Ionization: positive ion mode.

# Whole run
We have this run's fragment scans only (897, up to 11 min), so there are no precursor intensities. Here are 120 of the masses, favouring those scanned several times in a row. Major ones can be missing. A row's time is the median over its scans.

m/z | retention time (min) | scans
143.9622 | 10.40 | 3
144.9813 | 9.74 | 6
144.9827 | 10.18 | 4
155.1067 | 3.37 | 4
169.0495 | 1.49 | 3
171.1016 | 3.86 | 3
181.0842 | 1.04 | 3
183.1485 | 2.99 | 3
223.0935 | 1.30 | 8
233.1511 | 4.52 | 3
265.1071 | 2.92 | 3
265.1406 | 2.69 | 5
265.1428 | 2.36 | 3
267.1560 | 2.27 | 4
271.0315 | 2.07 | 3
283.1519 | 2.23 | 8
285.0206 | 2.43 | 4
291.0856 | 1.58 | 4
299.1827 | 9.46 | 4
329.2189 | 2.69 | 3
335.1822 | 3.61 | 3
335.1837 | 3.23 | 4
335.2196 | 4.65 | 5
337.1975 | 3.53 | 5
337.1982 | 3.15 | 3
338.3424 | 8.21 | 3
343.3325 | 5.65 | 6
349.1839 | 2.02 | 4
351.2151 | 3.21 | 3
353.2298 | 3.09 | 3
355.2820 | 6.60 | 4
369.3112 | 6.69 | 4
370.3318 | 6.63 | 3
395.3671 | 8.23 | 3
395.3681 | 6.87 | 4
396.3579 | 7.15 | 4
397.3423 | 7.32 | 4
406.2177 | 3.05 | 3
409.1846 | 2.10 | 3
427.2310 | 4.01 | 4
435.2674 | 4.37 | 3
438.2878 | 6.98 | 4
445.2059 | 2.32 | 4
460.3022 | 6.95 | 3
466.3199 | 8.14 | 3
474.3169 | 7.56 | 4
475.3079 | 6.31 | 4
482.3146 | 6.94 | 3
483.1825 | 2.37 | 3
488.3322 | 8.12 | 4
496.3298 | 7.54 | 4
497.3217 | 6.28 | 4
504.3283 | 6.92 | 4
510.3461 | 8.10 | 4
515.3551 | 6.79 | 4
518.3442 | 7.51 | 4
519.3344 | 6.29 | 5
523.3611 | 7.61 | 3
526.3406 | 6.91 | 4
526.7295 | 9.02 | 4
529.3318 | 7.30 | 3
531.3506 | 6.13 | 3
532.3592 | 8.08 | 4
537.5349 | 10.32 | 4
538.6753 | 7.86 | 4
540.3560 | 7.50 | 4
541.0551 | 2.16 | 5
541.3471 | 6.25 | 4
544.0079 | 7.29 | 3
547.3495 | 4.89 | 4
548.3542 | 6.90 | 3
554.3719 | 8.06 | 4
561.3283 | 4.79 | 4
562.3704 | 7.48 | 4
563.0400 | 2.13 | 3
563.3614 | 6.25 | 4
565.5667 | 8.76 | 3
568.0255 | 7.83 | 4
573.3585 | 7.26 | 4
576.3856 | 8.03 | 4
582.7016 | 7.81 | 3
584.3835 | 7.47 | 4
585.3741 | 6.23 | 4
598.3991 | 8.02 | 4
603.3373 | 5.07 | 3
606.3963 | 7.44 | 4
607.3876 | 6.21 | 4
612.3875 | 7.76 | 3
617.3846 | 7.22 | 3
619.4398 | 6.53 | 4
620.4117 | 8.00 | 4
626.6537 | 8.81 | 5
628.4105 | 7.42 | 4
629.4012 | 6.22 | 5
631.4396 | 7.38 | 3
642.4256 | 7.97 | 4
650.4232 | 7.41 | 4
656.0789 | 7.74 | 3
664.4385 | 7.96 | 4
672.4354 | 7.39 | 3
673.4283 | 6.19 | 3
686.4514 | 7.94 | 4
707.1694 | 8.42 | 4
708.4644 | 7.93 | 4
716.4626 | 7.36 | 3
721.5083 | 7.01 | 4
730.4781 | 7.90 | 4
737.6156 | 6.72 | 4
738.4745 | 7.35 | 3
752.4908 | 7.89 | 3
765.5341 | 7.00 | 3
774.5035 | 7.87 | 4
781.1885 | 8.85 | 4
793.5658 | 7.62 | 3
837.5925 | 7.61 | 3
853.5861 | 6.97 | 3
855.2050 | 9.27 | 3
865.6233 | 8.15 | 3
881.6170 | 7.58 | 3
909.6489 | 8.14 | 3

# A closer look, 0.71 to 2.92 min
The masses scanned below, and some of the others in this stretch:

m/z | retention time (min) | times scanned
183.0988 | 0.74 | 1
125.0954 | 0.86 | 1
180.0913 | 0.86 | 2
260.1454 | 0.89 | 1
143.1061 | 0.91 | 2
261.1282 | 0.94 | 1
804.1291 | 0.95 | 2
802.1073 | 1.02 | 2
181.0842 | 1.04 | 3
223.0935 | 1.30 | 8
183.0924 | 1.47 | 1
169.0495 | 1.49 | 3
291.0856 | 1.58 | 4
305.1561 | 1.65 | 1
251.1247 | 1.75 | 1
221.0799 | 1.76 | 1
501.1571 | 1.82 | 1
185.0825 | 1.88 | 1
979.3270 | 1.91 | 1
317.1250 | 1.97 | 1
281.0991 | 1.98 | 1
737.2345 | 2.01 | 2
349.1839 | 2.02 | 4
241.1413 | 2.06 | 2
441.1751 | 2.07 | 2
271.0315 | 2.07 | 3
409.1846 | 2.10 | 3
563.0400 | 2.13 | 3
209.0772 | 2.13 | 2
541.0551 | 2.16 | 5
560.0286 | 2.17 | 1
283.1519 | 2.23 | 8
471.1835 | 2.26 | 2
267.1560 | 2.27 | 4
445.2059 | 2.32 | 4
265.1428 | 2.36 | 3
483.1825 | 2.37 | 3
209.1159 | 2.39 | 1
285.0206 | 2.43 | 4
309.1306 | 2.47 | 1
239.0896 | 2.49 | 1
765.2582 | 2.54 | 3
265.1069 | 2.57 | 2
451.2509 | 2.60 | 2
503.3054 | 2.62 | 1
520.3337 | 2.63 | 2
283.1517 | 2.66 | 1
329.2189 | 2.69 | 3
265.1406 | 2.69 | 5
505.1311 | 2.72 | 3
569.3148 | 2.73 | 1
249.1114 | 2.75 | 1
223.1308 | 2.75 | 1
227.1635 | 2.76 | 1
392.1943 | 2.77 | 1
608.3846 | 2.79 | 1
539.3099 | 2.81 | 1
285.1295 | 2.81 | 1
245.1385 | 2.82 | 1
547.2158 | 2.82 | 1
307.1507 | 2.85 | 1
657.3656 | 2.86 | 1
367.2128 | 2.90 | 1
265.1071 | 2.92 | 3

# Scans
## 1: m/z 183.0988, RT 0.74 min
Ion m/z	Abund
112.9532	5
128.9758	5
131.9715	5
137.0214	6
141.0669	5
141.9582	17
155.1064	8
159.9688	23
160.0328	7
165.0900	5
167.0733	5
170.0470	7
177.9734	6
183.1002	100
Likely inorganic or metal-containing ion. This scan alone may not settle the call.

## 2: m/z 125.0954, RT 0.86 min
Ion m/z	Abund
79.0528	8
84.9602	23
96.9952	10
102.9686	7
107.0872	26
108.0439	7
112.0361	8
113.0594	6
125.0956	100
Composition C8H13O+; not identified further. This scan alone may not settle the call.

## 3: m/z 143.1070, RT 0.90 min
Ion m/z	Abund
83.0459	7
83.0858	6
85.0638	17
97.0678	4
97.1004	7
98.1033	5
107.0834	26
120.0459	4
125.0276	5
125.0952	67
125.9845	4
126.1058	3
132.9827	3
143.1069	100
Ion C8H15O2+, likely [M+H]+ of C8H14O2; structure open. This scan alone may not settle the call.
Possible structures for C8H14O2 [M+H]+ (probability):
- gamma-Octanolactone, CCCCC1CCC(=O)O1 0.09
- 3,6-Octanedione, CCC(=O)CCC(=O)CC 0.04
- 6-methylheptane-2,5-dione, CC(=O)CCC(=O)C(C)C 0.03
- 3-methylheptane-2,6-dione, CC(=O)CCC(C)C(C)=O 0.03
- 2,5-Octanedione, CCCC(=O)CCC(C)=O 0.03
- not listed 0.78
Peaks:
- 143.1069 = C8H15O2+ precursor
- 125.0952 = C8H13O+ loss of H2O
- 97.1004 = C7H13+ loss of CH2O2
- 85.0638 = C5H9O+ loss of C3H6O
- 83.0858 = C6H11+ loss of C2H4O2

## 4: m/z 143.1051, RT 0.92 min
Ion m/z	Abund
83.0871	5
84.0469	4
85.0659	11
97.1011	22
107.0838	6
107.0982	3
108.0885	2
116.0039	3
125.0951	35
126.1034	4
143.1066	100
Mass differences fit H2O to 125.0951, 2 H2O to 107.0838. By mass alone: 97.1011 C7H13+.

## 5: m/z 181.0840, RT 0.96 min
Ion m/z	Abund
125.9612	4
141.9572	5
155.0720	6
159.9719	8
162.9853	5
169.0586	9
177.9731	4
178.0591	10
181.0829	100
Best ion formula, uncertain: C8H14NaO3+. This scan alone may not settle the call.

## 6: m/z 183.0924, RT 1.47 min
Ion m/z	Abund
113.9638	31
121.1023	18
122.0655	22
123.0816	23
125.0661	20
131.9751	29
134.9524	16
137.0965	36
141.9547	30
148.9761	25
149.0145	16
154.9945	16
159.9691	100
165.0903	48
No confident match or formula.

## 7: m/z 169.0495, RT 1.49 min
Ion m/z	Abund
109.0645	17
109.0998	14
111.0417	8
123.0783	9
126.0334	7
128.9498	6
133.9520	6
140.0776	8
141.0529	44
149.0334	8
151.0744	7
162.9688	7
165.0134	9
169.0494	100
Composition C8H9O4+; not identified further. This scan alone may not settle the call.

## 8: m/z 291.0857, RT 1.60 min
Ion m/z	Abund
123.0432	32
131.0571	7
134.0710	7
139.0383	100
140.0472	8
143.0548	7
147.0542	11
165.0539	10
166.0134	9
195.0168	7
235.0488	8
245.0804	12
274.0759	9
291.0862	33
Ion C15H15O6+, likely [M+H]+ of C15H14O6; structure open.
Possible structures for C15H14O6 [M+H]+ (probability):
- epicatechin, Oc1cc(O)c2c(c1)OC(c1ccc(O)c(O)c1)C(O)C2 0.35
- O=C1C=CC(C2Oc3cc(O)cc(O)c3CC2O)CC1=O 0.04
- not listed 0.61
Peaks:
- 291.0862 = C15H15O6+ precursor
- 245.0804 = C14H13O4+ loss of CH2O2
- 165.0539 = C9H9O3+
- 139.0383 = C7H7O3+
- 123.0432 = C7H7O2+

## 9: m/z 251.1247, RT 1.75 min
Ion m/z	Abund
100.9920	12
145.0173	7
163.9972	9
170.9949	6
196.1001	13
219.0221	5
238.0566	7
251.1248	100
Best ion formula, uncertain: C12H20NaO4+. This scan alone may not settle the call.

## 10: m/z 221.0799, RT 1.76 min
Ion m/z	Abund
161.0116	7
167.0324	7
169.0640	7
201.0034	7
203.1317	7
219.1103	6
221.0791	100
Best ion formula, uncertain: C12H13O4+. This scan alone may not settle the call.

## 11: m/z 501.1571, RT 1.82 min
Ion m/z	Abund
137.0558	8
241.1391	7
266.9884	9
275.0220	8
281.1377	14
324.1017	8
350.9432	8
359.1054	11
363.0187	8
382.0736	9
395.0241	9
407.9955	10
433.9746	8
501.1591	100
Best ion formula, uncertain: C20H30NaO13+. This scan alone may not settle the call.

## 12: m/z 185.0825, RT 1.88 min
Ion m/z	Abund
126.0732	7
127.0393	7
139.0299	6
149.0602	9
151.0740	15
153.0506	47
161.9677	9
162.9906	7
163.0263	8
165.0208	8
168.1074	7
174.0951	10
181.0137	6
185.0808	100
Mass differences fit 2 H2O to 149.0602. By mass alone: 127.0393 C6H7O3+.

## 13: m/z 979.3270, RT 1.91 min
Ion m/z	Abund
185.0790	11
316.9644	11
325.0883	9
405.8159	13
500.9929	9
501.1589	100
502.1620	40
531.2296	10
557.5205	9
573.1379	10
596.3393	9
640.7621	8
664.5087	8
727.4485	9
Composition C40H60NaO26+; not identified further. This scan alone may not settle the call.
Peaks:
- 325.0883 = C13H18NaO8+
- 185.0790 = C7H14NaO4+

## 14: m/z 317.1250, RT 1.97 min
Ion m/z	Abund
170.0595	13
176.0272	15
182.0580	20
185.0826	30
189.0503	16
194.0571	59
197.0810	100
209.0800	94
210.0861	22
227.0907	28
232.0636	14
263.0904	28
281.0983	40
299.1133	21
Mass differences fit H2O to 299.1133, C5H8O4 to 185.0826. Tentative formulas, best first: C15H17N4O4+ 0.15.

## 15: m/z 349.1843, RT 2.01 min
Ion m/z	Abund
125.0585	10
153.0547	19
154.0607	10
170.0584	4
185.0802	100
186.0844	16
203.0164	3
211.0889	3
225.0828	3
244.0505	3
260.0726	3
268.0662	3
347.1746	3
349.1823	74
By mass alone: 154.0607 C6H8N3O2+, 153.0547 C8H9O3+.

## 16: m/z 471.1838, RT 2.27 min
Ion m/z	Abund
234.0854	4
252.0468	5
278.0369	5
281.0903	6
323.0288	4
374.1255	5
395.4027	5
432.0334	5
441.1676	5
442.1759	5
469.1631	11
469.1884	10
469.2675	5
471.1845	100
Best ion formula, uncertain: C20H32NaO11+. Another ion of the same compound would help confirm this.

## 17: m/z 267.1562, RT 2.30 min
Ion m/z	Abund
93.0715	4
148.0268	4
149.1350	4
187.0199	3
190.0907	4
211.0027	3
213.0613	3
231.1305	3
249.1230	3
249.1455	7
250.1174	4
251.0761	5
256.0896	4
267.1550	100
Best ion formula, uncertain: C13H24NaO4+. This scan alone may not settle the call.

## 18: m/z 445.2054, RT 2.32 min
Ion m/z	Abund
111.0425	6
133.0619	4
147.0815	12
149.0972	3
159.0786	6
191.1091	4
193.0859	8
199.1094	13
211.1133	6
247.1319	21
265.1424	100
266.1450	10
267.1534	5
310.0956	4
Tentatively dihydrophaseic acid 4-O-glucoside, CC(C=CC1(O)C2(C)COC1(C)CC(OC1OC(CO)C(O)C(O)C1O)C2)=CC(=O)O or a related isomer (C21H32O10, [M+H]+). This scan alone may not settle the call.
Peaks:
- 265.1424 = C15H21O4+
- 247.1319 = C15H19O3+
- 193.0859 = C11H13O3+

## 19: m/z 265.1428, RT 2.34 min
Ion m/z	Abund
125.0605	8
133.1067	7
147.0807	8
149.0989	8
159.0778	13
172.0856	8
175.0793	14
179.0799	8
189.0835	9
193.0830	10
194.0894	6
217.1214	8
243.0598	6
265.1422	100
Composition C15H21O4+; not identified further. This scan alone may not settle the call.

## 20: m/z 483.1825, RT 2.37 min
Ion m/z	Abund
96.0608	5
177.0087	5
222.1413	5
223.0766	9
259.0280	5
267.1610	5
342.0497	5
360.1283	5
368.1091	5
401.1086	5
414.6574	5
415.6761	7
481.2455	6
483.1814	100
Best ion formula, uncertain: C21H32NaO11+. Another ion of the same compound would help confirm this.

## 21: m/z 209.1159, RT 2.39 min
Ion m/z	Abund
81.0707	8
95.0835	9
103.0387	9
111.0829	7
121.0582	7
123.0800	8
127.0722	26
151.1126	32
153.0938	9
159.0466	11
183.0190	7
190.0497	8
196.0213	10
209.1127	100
By mass alone: 103.0387 C4H7O3+.

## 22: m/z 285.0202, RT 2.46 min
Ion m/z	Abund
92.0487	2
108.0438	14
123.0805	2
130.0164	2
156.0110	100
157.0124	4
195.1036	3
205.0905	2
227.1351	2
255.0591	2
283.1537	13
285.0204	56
[M+H]+ of C10H9ClN4O2S; best candidate, uncertain: Sulfachloropyridazine, Nc1ccc(S(=O)(=O)Nc2ccc(Cl)nn2)cc1. Likely class: Benzene and substituted derivatives. This scan alone may not settle the call.
Possible structures for C10H9ClN4O2S [M+H]+ (probability):
- Sulfachloropyridazine, Nc1ccc(S(=O)(=O)Nc2ccc(Cl)nn2)cc1 0.54
- Sulfaclozine, Nc1ccc(S(=O)(=O)Nc2cncc(Cl)n2)cc1 0.31
- sulfachlorpyrazine, Nc1ccc(S(=O)(=O)Nc2cnc(Cl)cn2)cc1 0.03
- not listed 0.12
Peaks:
- 285.0204 = C10H10ClN4O2S+ precursor
- 156.0110 = C6H6NO2S+
- 108.0438 = C6H6NO+

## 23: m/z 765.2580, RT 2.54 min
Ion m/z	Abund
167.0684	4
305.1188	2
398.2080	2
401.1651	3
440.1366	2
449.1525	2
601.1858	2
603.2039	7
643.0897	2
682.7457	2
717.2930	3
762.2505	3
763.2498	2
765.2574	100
Tentatively Eleutheroside E, COc1cc(C2OCC3C(c4cc(OC)c(OC5OC(CO)C(O)C(O)C5O)c(OC)c4)OCC23)cc(OC)c1OC1OC(CO)C(O)C(O)C1O or a related isomer (C34H46O18, [M+Na]+).

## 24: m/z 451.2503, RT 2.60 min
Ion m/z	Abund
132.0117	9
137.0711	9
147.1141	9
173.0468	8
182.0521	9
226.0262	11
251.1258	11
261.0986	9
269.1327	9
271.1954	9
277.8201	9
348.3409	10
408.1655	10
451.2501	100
Composition C19H40NaO10+; not identified further. Another ion of the same compound would help confirm this.

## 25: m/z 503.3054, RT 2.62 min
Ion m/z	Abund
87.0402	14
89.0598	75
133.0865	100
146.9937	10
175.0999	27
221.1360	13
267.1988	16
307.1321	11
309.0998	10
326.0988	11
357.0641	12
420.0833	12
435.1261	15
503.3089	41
Likely undecaethylene glycol, OCCOCCOCCOCCOCCOCCOCCOCCOCCOCCOCCO (C22H46O12, [M+H]+). Likely class: Organooxygen compounds.
Possible structures for C22H46O12 [M+H]+ (probability):
- undecaethylene glycol, OCCOCCOCCOCCOCCOCCOCCOCCOCCOCCOCCO 0.83
- not listed 0.17
Peaks:
- 503.3089 = C22H47O12+ precursor
- 133.0865 = C6H13O3+ (piece *CCOCCOCCO)
- 89.0598 = C4H9O2+ (piece *CCOCCO)

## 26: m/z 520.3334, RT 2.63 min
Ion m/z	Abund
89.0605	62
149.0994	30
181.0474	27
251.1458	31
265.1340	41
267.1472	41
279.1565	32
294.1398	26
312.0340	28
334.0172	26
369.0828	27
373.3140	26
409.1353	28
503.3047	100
Appears at about the same time as scan 25, and together they fit one molecule, C22H46O12, as [M+H]+ there and [M+NH4]+ here. The ion is then C22H50NO12+.

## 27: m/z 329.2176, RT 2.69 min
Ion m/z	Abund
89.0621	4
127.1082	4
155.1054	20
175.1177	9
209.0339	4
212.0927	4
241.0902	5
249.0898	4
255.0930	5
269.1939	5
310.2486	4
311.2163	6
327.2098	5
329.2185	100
Composition C15H29N4O4+; not identified further. This scan alone may not settle the call.

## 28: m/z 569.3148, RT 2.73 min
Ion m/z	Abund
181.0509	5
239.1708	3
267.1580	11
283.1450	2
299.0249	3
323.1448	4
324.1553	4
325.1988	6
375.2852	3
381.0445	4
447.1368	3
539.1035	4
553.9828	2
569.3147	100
Best ion formula, uncertain: C24H50NaO13+. Another ion of the same compound would help confirm this.

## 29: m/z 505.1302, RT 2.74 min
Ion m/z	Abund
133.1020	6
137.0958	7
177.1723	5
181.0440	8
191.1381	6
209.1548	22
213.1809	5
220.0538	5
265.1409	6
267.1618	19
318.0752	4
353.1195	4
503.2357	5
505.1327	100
Best ion formula, uncertain: C22H26NaO12+. This scan alone may not settle the call.

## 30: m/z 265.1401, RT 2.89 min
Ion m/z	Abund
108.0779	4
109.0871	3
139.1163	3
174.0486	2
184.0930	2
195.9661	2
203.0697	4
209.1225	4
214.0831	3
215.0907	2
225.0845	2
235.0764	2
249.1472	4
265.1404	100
Best ion formula, uncertain: C13H22NaO4+. This scan alone may not settle the call.

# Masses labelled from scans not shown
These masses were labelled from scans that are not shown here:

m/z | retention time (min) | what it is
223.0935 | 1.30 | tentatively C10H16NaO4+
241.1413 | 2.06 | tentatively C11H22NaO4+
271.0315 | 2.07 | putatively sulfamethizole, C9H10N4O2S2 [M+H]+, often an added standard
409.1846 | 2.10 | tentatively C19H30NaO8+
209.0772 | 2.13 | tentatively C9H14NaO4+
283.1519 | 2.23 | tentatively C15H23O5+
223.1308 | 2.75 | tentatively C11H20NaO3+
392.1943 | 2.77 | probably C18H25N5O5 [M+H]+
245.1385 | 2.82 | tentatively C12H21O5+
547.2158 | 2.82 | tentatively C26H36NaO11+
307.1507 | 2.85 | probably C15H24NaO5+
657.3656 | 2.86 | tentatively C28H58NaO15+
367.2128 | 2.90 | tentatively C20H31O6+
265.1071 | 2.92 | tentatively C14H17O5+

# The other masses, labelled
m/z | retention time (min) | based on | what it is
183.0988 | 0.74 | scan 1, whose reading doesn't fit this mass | unknown
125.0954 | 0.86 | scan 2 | probably C8H13O+
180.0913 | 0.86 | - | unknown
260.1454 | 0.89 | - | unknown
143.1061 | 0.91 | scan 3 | probably C8H14O2 [M+H]+
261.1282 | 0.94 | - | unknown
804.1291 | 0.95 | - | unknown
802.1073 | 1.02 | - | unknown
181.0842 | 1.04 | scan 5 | tentatively C8H14NaO3+
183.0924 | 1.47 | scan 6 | unknown
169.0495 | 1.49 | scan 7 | probably C8H9O4+
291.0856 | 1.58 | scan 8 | probably C15H14O6 [M+H]+
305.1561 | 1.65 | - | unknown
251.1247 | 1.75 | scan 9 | tentatively C12H20NaO4+
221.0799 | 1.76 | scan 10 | tentatively C12H13O4+
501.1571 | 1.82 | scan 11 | tentatively C20H30NaO13+
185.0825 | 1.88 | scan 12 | unknown
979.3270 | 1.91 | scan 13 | probably C40H60NaO26+
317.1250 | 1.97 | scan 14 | unknown
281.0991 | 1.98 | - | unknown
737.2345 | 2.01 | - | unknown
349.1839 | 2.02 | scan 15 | unknown
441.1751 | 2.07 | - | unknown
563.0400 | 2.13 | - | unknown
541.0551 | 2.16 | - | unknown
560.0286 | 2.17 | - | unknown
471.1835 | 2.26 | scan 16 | tentatively C20H32NaO11+
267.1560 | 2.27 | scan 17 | tentatively C13H24NaO4+
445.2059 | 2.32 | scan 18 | tentatively dihydrophaseic acid 4-O-glucoside or an isomer, C21H32O10 [M+H]+
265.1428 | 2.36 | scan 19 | probably C15H21O4+
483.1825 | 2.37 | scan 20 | tentatively C21H32NaO11+
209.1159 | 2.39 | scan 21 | unknown
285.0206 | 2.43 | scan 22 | tentatively Sulfachloropyridazine, C10H9ClN4O2S [M+H]+, often an added standard
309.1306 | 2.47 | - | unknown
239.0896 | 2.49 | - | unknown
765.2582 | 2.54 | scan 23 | tentatively Eleutheroside E or an isomer, C34H46O18 [M+Na]+
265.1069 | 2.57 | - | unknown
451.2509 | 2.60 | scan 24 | probably C19H40NaO10+
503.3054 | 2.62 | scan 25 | likely undecaethylene glycol, C22H46O12 [M+H]+, usually a lab contaminant
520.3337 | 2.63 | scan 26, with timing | probably [M+NH4]+ of the molecule that gives 503.3054 (likely undecaethylene glycol), usually a lab contaminant
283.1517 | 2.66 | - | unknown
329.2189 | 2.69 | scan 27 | probably C15H29N4O4+
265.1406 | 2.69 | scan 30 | tentatively C13H22NaO4+
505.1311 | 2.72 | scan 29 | tentatively C22H26NaO12+
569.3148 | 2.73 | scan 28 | tentatively C24H50NaO13+
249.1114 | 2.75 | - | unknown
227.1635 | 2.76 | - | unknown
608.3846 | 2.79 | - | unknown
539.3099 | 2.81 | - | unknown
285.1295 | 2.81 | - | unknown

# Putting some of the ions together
- At 2.62 min, 2 masses probably come from one molecule, likely undecaethylene glycol (C22H46O12), usually a lab contaminant: 503.3054 [M+H]+ and 520.3337 [M+NH4]+.